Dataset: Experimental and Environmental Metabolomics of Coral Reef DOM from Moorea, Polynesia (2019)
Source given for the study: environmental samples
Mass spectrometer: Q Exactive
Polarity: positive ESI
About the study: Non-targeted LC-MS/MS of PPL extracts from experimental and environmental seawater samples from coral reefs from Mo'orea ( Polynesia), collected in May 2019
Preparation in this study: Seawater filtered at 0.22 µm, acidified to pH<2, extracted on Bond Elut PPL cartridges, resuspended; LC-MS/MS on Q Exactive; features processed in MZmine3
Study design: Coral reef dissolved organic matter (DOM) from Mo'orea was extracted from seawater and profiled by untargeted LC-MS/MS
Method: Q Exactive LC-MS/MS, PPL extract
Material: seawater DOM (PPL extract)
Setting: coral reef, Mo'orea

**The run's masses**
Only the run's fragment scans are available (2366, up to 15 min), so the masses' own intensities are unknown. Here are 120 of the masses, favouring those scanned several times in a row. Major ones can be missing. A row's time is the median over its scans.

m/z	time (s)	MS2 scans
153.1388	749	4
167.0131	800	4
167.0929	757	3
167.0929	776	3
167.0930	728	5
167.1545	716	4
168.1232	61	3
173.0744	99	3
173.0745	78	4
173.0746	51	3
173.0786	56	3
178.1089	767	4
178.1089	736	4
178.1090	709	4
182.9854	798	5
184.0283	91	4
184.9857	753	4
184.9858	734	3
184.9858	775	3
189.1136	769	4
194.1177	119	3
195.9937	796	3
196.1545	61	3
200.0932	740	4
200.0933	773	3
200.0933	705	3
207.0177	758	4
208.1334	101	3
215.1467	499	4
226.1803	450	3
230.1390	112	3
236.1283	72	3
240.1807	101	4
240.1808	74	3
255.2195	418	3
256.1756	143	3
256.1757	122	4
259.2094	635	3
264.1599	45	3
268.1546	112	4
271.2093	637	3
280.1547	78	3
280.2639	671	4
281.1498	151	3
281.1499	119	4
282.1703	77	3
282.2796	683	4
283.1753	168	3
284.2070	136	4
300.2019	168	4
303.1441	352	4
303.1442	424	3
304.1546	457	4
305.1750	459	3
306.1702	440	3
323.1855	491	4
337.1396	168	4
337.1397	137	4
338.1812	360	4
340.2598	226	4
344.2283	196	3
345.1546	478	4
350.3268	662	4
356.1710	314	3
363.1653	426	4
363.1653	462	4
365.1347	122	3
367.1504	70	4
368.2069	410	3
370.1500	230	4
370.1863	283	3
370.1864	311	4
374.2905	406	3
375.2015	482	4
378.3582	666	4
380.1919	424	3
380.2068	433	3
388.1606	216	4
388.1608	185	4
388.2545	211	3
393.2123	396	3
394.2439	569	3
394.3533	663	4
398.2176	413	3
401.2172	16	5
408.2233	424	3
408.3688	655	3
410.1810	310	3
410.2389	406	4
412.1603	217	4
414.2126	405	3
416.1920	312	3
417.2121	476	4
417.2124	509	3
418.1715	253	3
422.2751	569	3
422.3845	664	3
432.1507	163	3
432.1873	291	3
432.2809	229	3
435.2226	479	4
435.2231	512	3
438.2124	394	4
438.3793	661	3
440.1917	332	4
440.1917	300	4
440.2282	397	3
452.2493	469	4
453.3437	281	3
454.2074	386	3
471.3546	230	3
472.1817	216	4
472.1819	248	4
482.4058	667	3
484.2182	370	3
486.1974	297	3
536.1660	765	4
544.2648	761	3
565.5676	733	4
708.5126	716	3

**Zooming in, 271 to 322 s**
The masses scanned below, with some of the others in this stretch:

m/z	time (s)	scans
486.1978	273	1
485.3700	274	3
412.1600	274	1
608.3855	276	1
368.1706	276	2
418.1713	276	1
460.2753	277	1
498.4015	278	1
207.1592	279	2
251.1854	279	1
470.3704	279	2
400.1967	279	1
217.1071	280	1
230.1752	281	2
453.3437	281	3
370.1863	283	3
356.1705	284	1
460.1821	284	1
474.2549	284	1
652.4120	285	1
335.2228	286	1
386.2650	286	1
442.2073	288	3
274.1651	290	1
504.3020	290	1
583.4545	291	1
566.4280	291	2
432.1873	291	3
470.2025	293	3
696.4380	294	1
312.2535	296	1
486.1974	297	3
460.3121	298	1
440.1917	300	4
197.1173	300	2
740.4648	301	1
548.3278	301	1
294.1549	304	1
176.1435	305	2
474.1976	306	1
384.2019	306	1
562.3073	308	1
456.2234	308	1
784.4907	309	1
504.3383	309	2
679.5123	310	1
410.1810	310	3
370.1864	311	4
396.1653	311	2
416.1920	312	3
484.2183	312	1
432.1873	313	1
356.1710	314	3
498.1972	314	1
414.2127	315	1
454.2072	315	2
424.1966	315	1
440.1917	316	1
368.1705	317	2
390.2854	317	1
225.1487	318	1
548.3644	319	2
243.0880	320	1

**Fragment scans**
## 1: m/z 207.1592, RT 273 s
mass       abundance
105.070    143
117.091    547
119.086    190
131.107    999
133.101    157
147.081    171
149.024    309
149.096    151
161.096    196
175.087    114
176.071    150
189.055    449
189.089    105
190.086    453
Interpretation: Likely formula C10H22O4 ([M+H]+, ion C10H23O4+).

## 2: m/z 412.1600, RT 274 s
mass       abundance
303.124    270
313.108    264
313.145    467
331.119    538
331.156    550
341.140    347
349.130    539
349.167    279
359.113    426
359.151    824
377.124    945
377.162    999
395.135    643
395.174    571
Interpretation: Likely formula C19H22O9 ([M+NH4]+, ion C19H26NO9+). Estimated probability 0.90.
Peaks: 303.124 C17H19O5+; 313.108 C18H17O5+; 331.119 C18H19O6+; 349.130 C18H21O7+; 359.113 C19H19O7+; 377.124 C19H21O8+; 395.135 C19H23O9+

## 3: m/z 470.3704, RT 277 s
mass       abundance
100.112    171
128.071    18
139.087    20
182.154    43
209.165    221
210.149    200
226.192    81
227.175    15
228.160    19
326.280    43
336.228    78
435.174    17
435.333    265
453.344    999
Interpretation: Tentatively O=C1CCCCC(=O)NCCCCCCNC(=O)CCCCC(=O)NCCCCCCN1 (C24H44N4O4, [M+NH4]+). Estimated probability 0.68. Class: Lactams.
Candidates for C24H44N4O4 [M+NH4]+, with the chance of each: O=C1CCCCC(=O)NCCCCCCNC(=O)CCCCC(=O)NCCCCCCN1 0.68; something else 0.32
Peaks: 100.112 C6H14N+; 182.154 C11H20NO+; 209.165 C12H21N2O+; 210.149 C12H20NO2+; 226.192 C12H24N3O+; 326.280 C18H36N3O2+; 435.333 C24H43N4O3+; 453.344 C24H45N4O4+

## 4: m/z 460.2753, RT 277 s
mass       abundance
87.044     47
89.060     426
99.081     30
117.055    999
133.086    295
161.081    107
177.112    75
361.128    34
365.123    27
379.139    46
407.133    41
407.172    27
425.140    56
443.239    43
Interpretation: [M+NH4]+ of C19H38O11, probably COC(=O)COCCOCCOCCOCCOCCOCCOCCOCCO. Estimated probability 0.71. Class: Carboxylic acids and derivatives.
Candidates for C19H38O11 [M+NH4]+, with the chance of each: COC(=O)COCCOCCOCCOCCOCCOCCOCCOCCO 0.71; O=C(O)CCOCCOCCOCCOCCOCCOCCOCCOCCO 0.05; something else 0.24
Peaks: 87.044 C4H7O2+; 89.060 C4H9O2+; 117.055 C5H9O3+; 133.086 C6H13O3+; 161.081 C7H13O4+; 177.112 C8H17O4+

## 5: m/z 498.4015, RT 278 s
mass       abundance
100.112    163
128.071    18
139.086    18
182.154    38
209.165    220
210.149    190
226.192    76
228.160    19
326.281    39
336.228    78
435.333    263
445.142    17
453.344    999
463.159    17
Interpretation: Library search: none. Formula: undetermined. Losses from the precursor: C2H7N to 453.344. Low-mass fragments fit 100.112 C6H14N+.

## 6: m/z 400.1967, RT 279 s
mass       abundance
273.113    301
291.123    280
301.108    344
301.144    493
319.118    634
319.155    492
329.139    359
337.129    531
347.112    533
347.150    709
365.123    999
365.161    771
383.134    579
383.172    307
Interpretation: Likely formula C19H26O8 ([M+NH4]+, ion C19H30NO8+). Estimated probability 0.95.
Peaks: 273.113 C16H17O4+; 291.123 C16H19O5+; 301.108 C17H17O5+; 301.144 C18H21O4+; 319.118 C17H19O6+; 319.155 C18H23O5+; 329.139 C19H21O5+; 337.129 C17H21O7+; 347.150 C19H23O6+; 365.161 C19H25O7+

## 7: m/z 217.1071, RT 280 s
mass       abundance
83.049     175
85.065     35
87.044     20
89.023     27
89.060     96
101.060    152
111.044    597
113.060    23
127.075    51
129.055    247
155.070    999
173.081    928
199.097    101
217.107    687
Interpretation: [M+H]+ of C10H16O5; a weak lead is Lactone G (AA-DEG), O=C1CCCCC(=O)OCCOCCO1 or something close to it. Estimated probability 0.62.
Candidates for C10H16O5 [M+H]+, with the chance of each: Lactone G (AA-DEG), O=C1CCCCC(=O)OCCOCCO1 0.45; something else 0.55
Peaks: 83.049 C5H7O+; 89.060 C4H9O2+; 101.060 C5H9O2+; 111.044 C6H7O2+; 127.075 C7H11O2+; 129.055 C6H9O3+; 155.070 C8H11O3+; 173.081 C8H13O4+; 199.097 C10H15O4+; 217.107 C10H17O5+ precursor

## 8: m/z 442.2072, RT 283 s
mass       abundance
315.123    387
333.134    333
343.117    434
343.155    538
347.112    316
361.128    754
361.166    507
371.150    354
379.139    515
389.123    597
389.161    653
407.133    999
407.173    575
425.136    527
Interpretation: Likely formula C21H28O9 ([M+NH4]+, ion C21H32NO9+). Estimated probability 0.92.
Peaks: 315.123 C18H19O5+; 333.134 C18H21O6+; 343.117 C19H19O6+; 343.155 C20H23O5+; 347.112 C18H19O7+; 361.128 C19H21O7+; 361.166 C20H25O6+; 371.150 C21H23O6+; 379.139 C19H23O8+; 389.161 C21H25O7+

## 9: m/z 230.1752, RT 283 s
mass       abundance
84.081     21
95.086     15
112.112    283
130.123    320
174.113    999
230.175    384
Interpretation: [M+H]+ of C12H23NO3, probably Icaridin, CCC(C)OC(=O)N1CCCCC1CCO. Estimated probability 0.81. Class: Piperidines.
Candidates for C12H23NO3 [M+H]+, with the chance of each: Icaridin, CCC(C)OC(=O)N1CCCCC1CCO 0.81; something else 0.19
Peaks: 112.112 C7H14N+; 130.123 C7H16NO+; 174.113 C8H16NO3+; 230.175 C12H24NO3+ precursor

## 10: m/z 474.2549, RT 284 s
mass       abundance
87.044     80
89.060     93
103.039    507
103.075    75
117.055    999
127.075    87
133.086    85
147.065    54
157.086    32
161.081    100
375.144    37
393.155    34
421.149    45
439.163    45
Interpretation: [M+NH4]+ of C19H36O12; a weak lead is COC(=O)COCCOCCOCCOCCOCCOCCOCCOCC(=O)O or something close to it. Estimated probability 0.51. Class: Carboxylic acids and derivatives.
Candidates for C19H36O12 [M+NH4]+, with the chance of each: COC(=O)COCCOCCOCCOCCOCCOCCOCCOCC(=O)O 0.21; something else 0.79
Peaks: 87.044 C4H7O2+; 89.060 C4H9O2+; 103.039 C4H7O3+; 103.075 C5H11O2+; 117.055 C5H9O3+; 127.075 C7H11O2+; 133.086 C6H13O3+; 147.065 C6H11O4+; 161.081 C7H13O4+

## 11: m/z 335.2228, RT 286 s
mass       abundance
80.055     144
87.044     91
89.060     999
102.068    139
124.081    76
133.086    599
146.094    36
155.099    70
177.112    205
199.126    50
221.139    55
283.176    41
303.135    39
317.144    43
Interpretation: Likely formula C20H30O4 ([M+H]+, ion C20H31O4+). Estimated probability 0.77.
Candidates for C20H30O4 [M+H]+, with the chance of each: Prostaglandin J2, CCCCCC(O)C=CC1C(=O)C=CC1CC=CCCCC(=O)O 0.28; something else 0.72
Peaks: 87.044 C4H7O2+

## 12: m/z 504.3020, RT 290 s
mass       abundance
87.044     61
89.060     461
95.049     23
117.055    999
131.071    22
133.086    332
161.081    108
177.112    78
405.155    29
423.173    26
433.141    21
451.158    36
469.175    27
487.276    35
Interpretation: [M+NH4]+ of C21H42O12, probably COC(=O)COCCOCCOCCOCCOCCOCCOCCOCCOCCO. Estimated probability 0.76. Class: Carboxylic acids and derivatives.
Candidates for C21H42O12 [M+NH4]+, with the chance of each: COC(=O)COCCOCCOCCOCCOCCOCCOCCOCCOCCO 0.76; something else 0.24
Peaks: 87.044 C4H7O2+; 89.060 C4H9O2+; 117.055 C5H9O3+; 133.086 C6H13O3+; 161.081 C7H13O4+; 177.112 C8H17O4+

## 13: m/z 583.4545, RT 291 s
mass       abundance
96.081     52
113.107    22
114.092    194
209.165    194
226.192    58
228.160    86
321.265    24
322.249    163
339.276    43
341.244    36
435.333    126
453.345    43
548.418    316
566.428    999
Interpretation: Likely formula C30H55N5O5 ([M+NH4]+, ion C30H59N6O5+). Estimated probability 0.73.
Candidates for C30H55N5O5 [M+NH4]+, with the chance of each: O=C1CCCCCNC(=O)CCCCCNC(=O)CCCCCNC(=O)CCCCCNC(=O)CCCCCN1 0.49; something else 0.51
Peaks: 96.081 C6H10N+; 114.092 C6H12NO+; 209.165 C12H21N2O+; 226.192 C12H24N3O+; 228.160 C12H22NO3+; 322.249 C18H32N3O2+; 339.276 C18H35N4O2+; 435.333 C24H43N4O3+; 453.345 C24H45N4O4+; 548.418 C30H54N5O4+; 566.428 C30H56N5O5+

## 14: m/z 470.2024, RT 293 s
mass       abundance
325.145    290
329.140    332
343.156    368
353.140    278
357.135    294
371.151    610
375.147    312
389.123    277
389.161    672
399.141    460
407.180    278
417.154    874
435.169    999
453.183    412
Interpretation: Composition C22H32NO10+; not identified further.

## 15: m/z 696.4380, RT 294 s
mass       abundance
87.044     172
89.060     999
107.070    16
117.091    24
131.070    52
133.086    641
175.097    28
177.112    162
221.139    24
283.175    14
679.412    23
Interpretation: [M+NH4]+ of C30H62O16, probably HO-PEG15-OH, OCCOCCOCCOCCOCCOCCOCCOCCOCCOCCOCCOCCOCCOCCOCCO. Estimated probability 0.89. Class: Organooxygen compounds.
Candidates for C30H62O16 [M+NH4]+, with the chance of each: HO-PEG15-OH, OCCOCCOCCOCCOCCOCCOCCOCCOCCOCCOCCOCCOCCOCCOCCO 0.89; something else 0.11
Peaks: 87.044 C4H7O2+; 89.060 C4H9O2+; 131.070 C6H11O3+; 133.086 C6H13O3+; 177.112 C8H17O4+

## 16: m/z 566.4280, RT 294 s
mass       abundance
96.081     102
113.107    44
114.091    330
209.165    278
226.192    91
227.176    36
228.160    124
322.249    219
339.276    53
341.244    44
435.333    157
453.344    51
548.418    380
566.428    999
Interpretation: Appears at about the same time as scan 13, and the two masses fit one molecule, C30H55N5O5, as [M+NH4]+ there and [M+H]+ here. Tentatively O=C1CCCCCNC(=O)CCCCCNC(=O)CCCCCNC(=O)CCCCCNC(=O)CCCCCN1 (C30H55N5O5, [M+H]+). Estimated probability 0.58.
Candidates for C30H55N5O5 [M+H]+, with the chance of each: O=C1CCCCCNC(=O)CCCCCNC(=O)CCCCCNC(=O)CCCCCNC(=O)CCCCCN1 0.58; something else 0.42
Peaks: 96.081 C6H10N+; 113.107 C6H13N2+; 114.091 C6H12NO+; 209.165 C12H21N2O+; 226.192 C12H24N3O+; 227.176 C12H23N2O2+; 228.160 C12H22NO3+; 322.249 C18H32N3O2+; 339.276 C18H35N4O2+; 341.244 C18H33N2O4+; 435.333 C24H43N4O3+; 453.344 C24H45N4O4+; 548.418 C30H54N5O4+; 566.428 C30H56N5O5+ precursor

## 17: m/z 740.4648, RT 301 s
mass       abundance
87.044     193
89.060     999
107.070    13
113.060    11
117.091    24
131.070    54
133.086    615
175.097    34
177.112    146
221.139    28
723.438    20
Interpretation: [M+NH4]+ of C32H66O17, probably HO-PEG16-OH, OCCOCCOCCOCCOCCOCCOCCOCCOCCOCCOCCOCCOCCOCCOCCOCCO. Estimated probability 0.84. Class: Organooxygen compounds.
Candidates for C32H66O17 [M+NH4]+, with the chance of each: HO-PEG16-OH, OCCOCCOCCOCCOCCOCCOCCOCCOCCOCCOCCOCCOCCOCCOCCOCCO 0.84; something else 0.16
Peaks: 87.044 C4H7O2+; 89.060 C4H9O2+; 131.070 C6H11O3+; 133.086 C6H13O3+; 177.112 C8H17O4+

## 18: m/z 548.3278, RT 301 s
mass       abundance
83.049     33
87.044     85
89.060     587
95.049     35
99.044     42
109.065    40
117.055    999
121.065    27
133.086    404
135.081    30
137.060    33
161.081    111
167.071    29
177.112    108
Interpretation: [M+NH4]+ of C23H46O13, probably COC(=O)COCCOCCOCCOCCOCCOCCOCCOCCOCCOCCO. Estimated probability 0.71. Class: Carboxylic acids and derivatives.
Candidates for C23H46O13 [M+NH4]+, with the chance of each: COC(=O)COCCOCCOCCOCCOCCOCCOCCOCCOCCOCCO 0.71; O=C(O)CCOCCOCCOCCOCCOCCOCCOCCOCCOCCOCCO 0.04; something else 0.25
Peaks: 87.044 C4H7O2+; 89.060 C4H9O2+; 99.044 C5H7O2+; 109.065 C7H9O+; 117.055 C5H9O3+; 133.086 C6H13O3+; 161.081 C7H13O4+; 177.112 C8H17O4+

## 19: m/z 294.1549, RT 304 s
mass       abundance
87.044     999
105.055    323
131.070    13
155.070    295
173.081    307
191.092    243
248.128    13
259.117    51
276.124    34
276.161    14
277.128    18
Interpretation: Tentatively 3R-[3R-(3R-Hydroxybutyryloxy)-butyryloxy)buteric acid, CC(O)CC(=O)OC(C)CC(=O)OC(C)CC(=O)O (C12H20O7, [M+NH4]+). Estimated probability 0.70. Class: Carboxylic acids and derivatives.
Candidates for C12H20O7 [M+NH4]+, with the chance of each: 3R-[3R-(3R-Hydroxybutyryloxy)-butyryloxy)buteric acid, CC(O)CC(=O)OC(C)CC(=O)OC(C)CC(=O)O 0.70; something else 0.30
Peaks: 87.044 C4H7O2+; 105.055 C4H9O3+; 155.070 C8H11O3+; 173.081 C8H13O4+; 191.092 C8H15O5+; 259.117 C12H19O6+

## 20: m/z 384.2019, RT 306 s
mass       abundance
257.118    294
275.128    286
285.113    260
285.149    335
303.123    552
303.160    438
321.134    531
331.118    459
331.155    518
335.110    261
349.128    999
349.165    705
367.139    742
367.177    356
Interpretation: Likely formula C19H26O7 ([M+NH4]+, ion C19H30NO7+). Estimated probability 0.99.
Peaks: 257.118 C16H17O3+; 275.128 C16H19O4+; 285.113 C17H17O4+; 285.149 C18H21O3+; 303.123 C17H19O5+; 303.160 C18H23O4+; 321.134 C17H21O6+; 331.155 C19H23O5+; 349.165 C19H25O6+; 367.177 C19H27O7+

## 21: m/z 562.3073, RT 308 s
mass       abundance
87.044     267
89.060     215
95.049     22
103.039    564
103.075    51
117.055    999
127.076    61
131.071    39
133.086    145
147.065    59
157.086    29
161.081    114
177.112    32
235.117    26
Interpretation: Tentatively COC(=O)COCCOCCOCCOCCOCCOCCOCCOCCOCCOCC(=O)O (C23H44O14, [M+NH4]+). Estimated probability 0.61. Class: Carboxylic acids and derivatives.
Candidates for C23H44O14 [M+NH4]+, with the chance of each: COC(=O)COCCOCCOCCOCCOCCOCCOCCOCCOCCOCC(=O)O 0.61; something else 0.39
Peaks: 87.044 C4H7O2+; 89.060 C4H9O2+; 103.039 C4H7O3+; 103.075 C5H11O2+; 117.055 C5H9O3+; 127.076 C7H11O2+; 133.086 C6H13O3+; 147.065 C6H11O4+; 161.081 C7H13O4+

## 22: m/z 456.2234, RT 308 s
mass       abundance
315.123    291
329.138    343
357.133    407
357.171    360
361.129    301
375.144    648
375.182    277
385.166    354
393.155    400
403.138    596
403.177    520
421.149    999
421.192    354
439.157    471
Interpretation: Likely formula C22H30O9 ([M+NH4]+, ion C22H34NO9+). Estimated probability 0.95.
Peaks: 329.138 C19H21O5+; 357.133 C20H21O6+; 357.171 C21H25O5+; 361.129 C19H21O7+; 375.144 C20H23O7+; 385.166 C22H25O6+; 393.155 C20H25O8+

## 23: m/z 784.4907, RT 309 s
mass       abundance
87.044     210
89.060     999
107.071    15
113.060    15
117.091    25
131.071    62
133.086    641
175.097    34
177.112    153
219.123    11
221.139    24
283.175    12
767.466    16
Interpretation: [M+NH4]+ of C34H70O18, probably HO-PEG17-OH, OCCOCCOCCOCCOCCOCCOCCOCCOCCOCCOCCOCCOCCOCCOCCOCCOCCO. Estimated probability 0.87. Class: Organooxygen compounds.
Candidates for C34H70O18 [M+NH4]+, with the chance of each: HO-PEG17-OH, OCCOCCOCCOCCOCCOCCOCCOCCOCCOCCOCCOCCOCCOCCOCCOCCOCCO 0.87; something else 0.13
Peaks: 87.044 C4H7O2+; 89.060 C4H9O2+; 131.071 C6H11O3+; 133.086 C6H13O3+; 177.112 C8H17O4+

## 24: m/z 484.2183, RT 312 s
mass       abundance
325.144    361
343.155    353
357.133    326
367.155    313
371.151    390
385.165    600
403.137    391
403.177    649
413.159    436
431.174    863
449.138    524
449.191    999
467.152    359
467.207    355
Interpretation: Likely formula C23H30O10 ([M+NH4]+, ion C23H34NO10+).

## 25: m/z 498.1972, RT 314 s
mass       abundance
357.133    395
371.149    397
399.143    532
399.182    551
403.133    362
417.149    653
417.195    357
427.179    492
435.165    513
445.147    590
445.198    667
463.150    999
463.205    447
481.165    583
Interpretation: Composition C23H32NO11+; not identified further.

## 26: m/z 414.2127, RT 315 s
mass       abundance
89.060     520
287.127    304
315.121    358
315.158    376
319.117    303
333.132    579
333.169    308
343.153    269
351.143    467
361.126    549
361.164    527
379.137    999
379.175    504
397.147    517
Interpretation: Likely formula C20H28O8 ([M+NH4]+, ion C20H32NO8+).

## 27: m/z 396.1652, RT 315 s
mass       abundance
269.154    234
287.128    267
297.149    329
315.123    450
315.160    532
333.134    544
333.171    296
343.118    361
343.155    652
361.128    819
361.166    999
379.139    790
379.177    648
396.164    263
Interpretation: Likely formula C19H22O8 ([M+NH4]+, ion C19H26NO8+). Estimated probability 0.90.
Peaks: 269.154 C18H21O2+; 287.128 C17H19O4+; 315.123 C18H19O5+; 333.134 C18H21O6+; 343.118 C19H19O6+; 361.128 C19H21O7+; 379.139 C19H23O8+; 396.164 C19H26NO8+ precursor

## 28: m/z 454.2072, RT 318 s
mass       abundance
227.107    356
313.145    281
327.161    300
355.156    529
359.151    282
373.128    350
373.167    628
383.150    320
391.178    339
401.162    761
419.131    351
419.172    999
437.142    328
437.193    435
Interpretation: Likely formula C22H28O9 ([M+NH4]+, ion C22H32NO9+).

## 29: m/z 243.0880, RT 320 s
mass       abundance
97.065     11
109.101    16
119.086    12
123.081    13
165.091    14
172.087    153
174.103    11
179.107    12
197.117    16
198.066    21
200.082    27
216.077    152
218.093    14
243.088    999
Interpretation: [M+H]+ of C12H10N4O2, probably lumichrome, Cc1cc2nc3[nH]c(=O)[nH]c(=O)c3nc2cc1C. Estimated probability 0.76. Class: Pteridines and derivatives.
Candidates for C12H10N4O2 [M+H]+, with the chance of each: lumichrome, Cc1cc2nc3[nH]c(=O)[nH]c(=O)c3nc2cc1C 0.76; 8,9-dimethyl-1H-pyrimido[5,4-c]cinnoline-2,4-dione, Cc1cc2nnc3c(=O)[nH]c(=O)[nH]c3c2cc1C 0.05; something else 0.19
Peaks: 119.086 C9H11+; 172.087 C10H10N3+; 198.066 C11H8N3O+; 200.082 C11H10N3O+; 216.077 C11H10N3O2+; 243.088 C12H11N4O2+ precursor

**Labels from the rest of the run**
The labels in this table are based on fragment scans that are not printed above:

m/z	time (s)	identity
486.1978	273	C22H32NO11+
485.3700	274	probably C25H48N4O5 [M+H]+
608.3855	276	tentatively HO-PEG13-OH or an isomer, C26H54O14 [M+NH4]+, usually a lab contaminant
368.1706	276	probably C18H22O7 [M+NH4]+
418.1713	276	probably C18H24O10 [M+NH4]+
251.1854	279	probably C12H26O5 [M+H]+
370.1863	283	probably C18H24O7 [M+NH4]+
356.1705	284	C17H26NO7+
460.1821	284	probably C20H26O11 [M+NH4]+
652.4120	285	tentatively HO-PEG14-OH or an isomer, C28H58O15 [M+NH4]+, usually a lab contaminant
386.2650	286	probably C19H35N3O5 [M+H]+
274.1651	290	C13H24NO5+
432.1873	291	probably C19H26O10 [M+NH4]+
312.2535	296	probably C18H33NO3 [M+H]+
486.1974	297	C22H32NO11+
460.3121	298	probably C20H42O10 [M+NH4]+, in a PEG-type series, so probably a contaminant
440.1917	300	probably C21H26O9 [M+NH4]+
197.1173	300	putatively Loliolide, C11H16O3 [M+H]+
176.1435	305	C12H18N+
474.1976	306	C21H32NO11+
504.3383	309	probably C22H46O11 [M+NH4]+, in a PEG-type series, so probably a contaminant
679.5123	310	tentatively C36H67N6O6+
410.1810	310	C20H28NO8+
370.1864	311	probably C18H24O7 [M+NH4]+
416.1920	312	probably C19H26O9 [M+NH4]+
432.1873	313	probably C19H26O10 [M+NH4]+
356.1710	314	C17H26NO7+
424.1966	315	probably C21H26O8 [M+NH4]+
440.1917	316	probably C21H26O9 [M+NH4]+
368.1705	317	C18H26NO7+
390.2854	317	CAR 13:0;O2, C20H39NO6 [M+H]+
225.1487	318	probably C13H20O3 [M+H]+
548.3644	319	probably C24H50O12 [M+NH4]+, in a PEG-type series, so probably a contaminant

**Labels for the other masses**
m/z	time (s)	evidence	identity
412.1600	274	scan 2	probably C19H22O9 [M+NH4]+
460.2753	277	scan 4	likely COC(=O)COCCOCCOCCOCCOCCOCCOCCOCCO, C19H38O11 [M+NH4]+, usually a lab contaminant
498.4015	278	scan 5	unknown
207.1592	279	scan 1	probably C10H22O4 [M+H]+
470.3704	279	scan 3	tentatively O=C1CCCCC(=O)NCCCCCCNC(=O)CCCCC(=O)NCCCCCCN1, C24H44N4O4 [M+NH4]+, usually a lab contaminant
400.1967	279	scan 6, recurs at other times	probably C19H26O8 [M+NH4]+ (perhaps background, or a peak's tail)
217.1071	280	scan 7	tentatively Lactone G (AA-DEG) or an isomer, C10H16O5 [M+H]+, usually a lab contaminant
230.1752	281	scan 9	likely Icaridin, C12H23NO3 [M+H]+
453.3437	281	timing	probably [M+H]+ of the molecule that gives 470.3704 (tentatively O=C1CCCCC(=O)NCCCCCCNC(=O)CCCCC(=O)NCCCCCCN1), usually a lab contaminant
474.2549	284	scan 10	tentatively COC(=O)COCCOCCOCCOCCOCCOCCOCCOCC(=O)O or an isomer, C19H36O12 [M+NH4]+, usually a lab contaminant
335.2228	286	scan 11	probably C20H30O4 [M+H]+
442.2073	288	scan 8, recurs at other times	probably C21H28O9 [M+NH4]+ (perhaps background, or a peak's tail)
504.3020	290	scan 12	likely COC(=O)COCCOCCOCCOCCOCCOCCOCCOCCOCCO, C21H42O12 [M+NH4]+, usually a lab contaminant
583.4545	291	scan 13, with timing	probably [M+NH4]+ of the molecule that gives 566.4280 (C30H55N5O5), usually a lab contaminant
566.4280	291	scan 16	tentatively O=C1CCCCCNC(=O)CCCCCNC(=O)CCCCCNC(=O)CCCCCNC(=O)CCCCCN1, C30H55N5O5 [M+H]+, usually a lab contaminant
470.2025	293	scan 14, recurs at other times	probably C22H32NO10+ (perhaps background, or a peak's tail)
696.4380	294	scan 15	likely HO-PEG15-OH, C30H62O16 [M+NH4]+, usually a lab contaminant
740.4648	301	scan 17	likely HO-PEG16-OH, C32H66O17 [M+NH4]+, usually a lab contaminant
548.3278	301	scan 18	likely COC(=O)COCCOCCOCCOCCOCCOCCOCCOCCOCCOCCO, C23H46O13 [M+NH4]+, usually a lab contaminant
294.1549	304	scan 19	tentatively 3R-[3R-(3R-Hydroxybutyryloxy)-butyryloxy)buteric acid, C12H20O7 [M+NH4]+
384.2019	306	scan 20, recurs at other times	probably C19H26O7 [M+NH4]+ (perhaps background, or a peak's tail)
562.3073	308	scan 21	tentatively COC(=O)COCCOCCOCCOCCOCCOCCOCCOCCOCCOCC(=O)O, C23H44O14 [M+NH4]+, usually a lab contaminant
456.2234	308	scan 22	probably C22H30O9 [M+NH4]+
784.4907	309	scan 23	likely HO-PEG17-OH, C34H70O18 [M+NH4]+, usually a lab contaminant
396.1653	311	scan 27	probably C19H22O8 [M+NH4]+
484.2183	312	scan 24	probably C23H30O10 [M+NH4]+
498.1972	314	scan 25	probably C23H32NO11+
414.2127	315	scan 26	probably C20H28O8 [M+NH4]+
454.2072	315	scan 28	probably C22H28O9 [M+NH4]+
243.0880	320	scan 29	likely lumichrome, C12H10N4O2 [M+H]+

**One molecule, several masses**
- At 279 s, 2 masses probably come from one molecule, tentatively O=C1CCCCC(=O)NCCCCCCNC(=O)CCCCC(=O)NCCCCCCN1 (C24H44N4O4), usually a lab contaminant: 470.3704 [M+NH4]+ and 453.3437 [M+H]+.
- At 291 s, 2 masses probably come from one molecule, tentatively O=C1CCCCCNC(=O)CCCCCNC(=O)CCCCCNC(=O)CCCCCNC(=O)CCCCCN1 (C30H55N5O5), usually a lab contaminant: 566.4280 [M+H]+ and 583.4545 [M+NH4]+.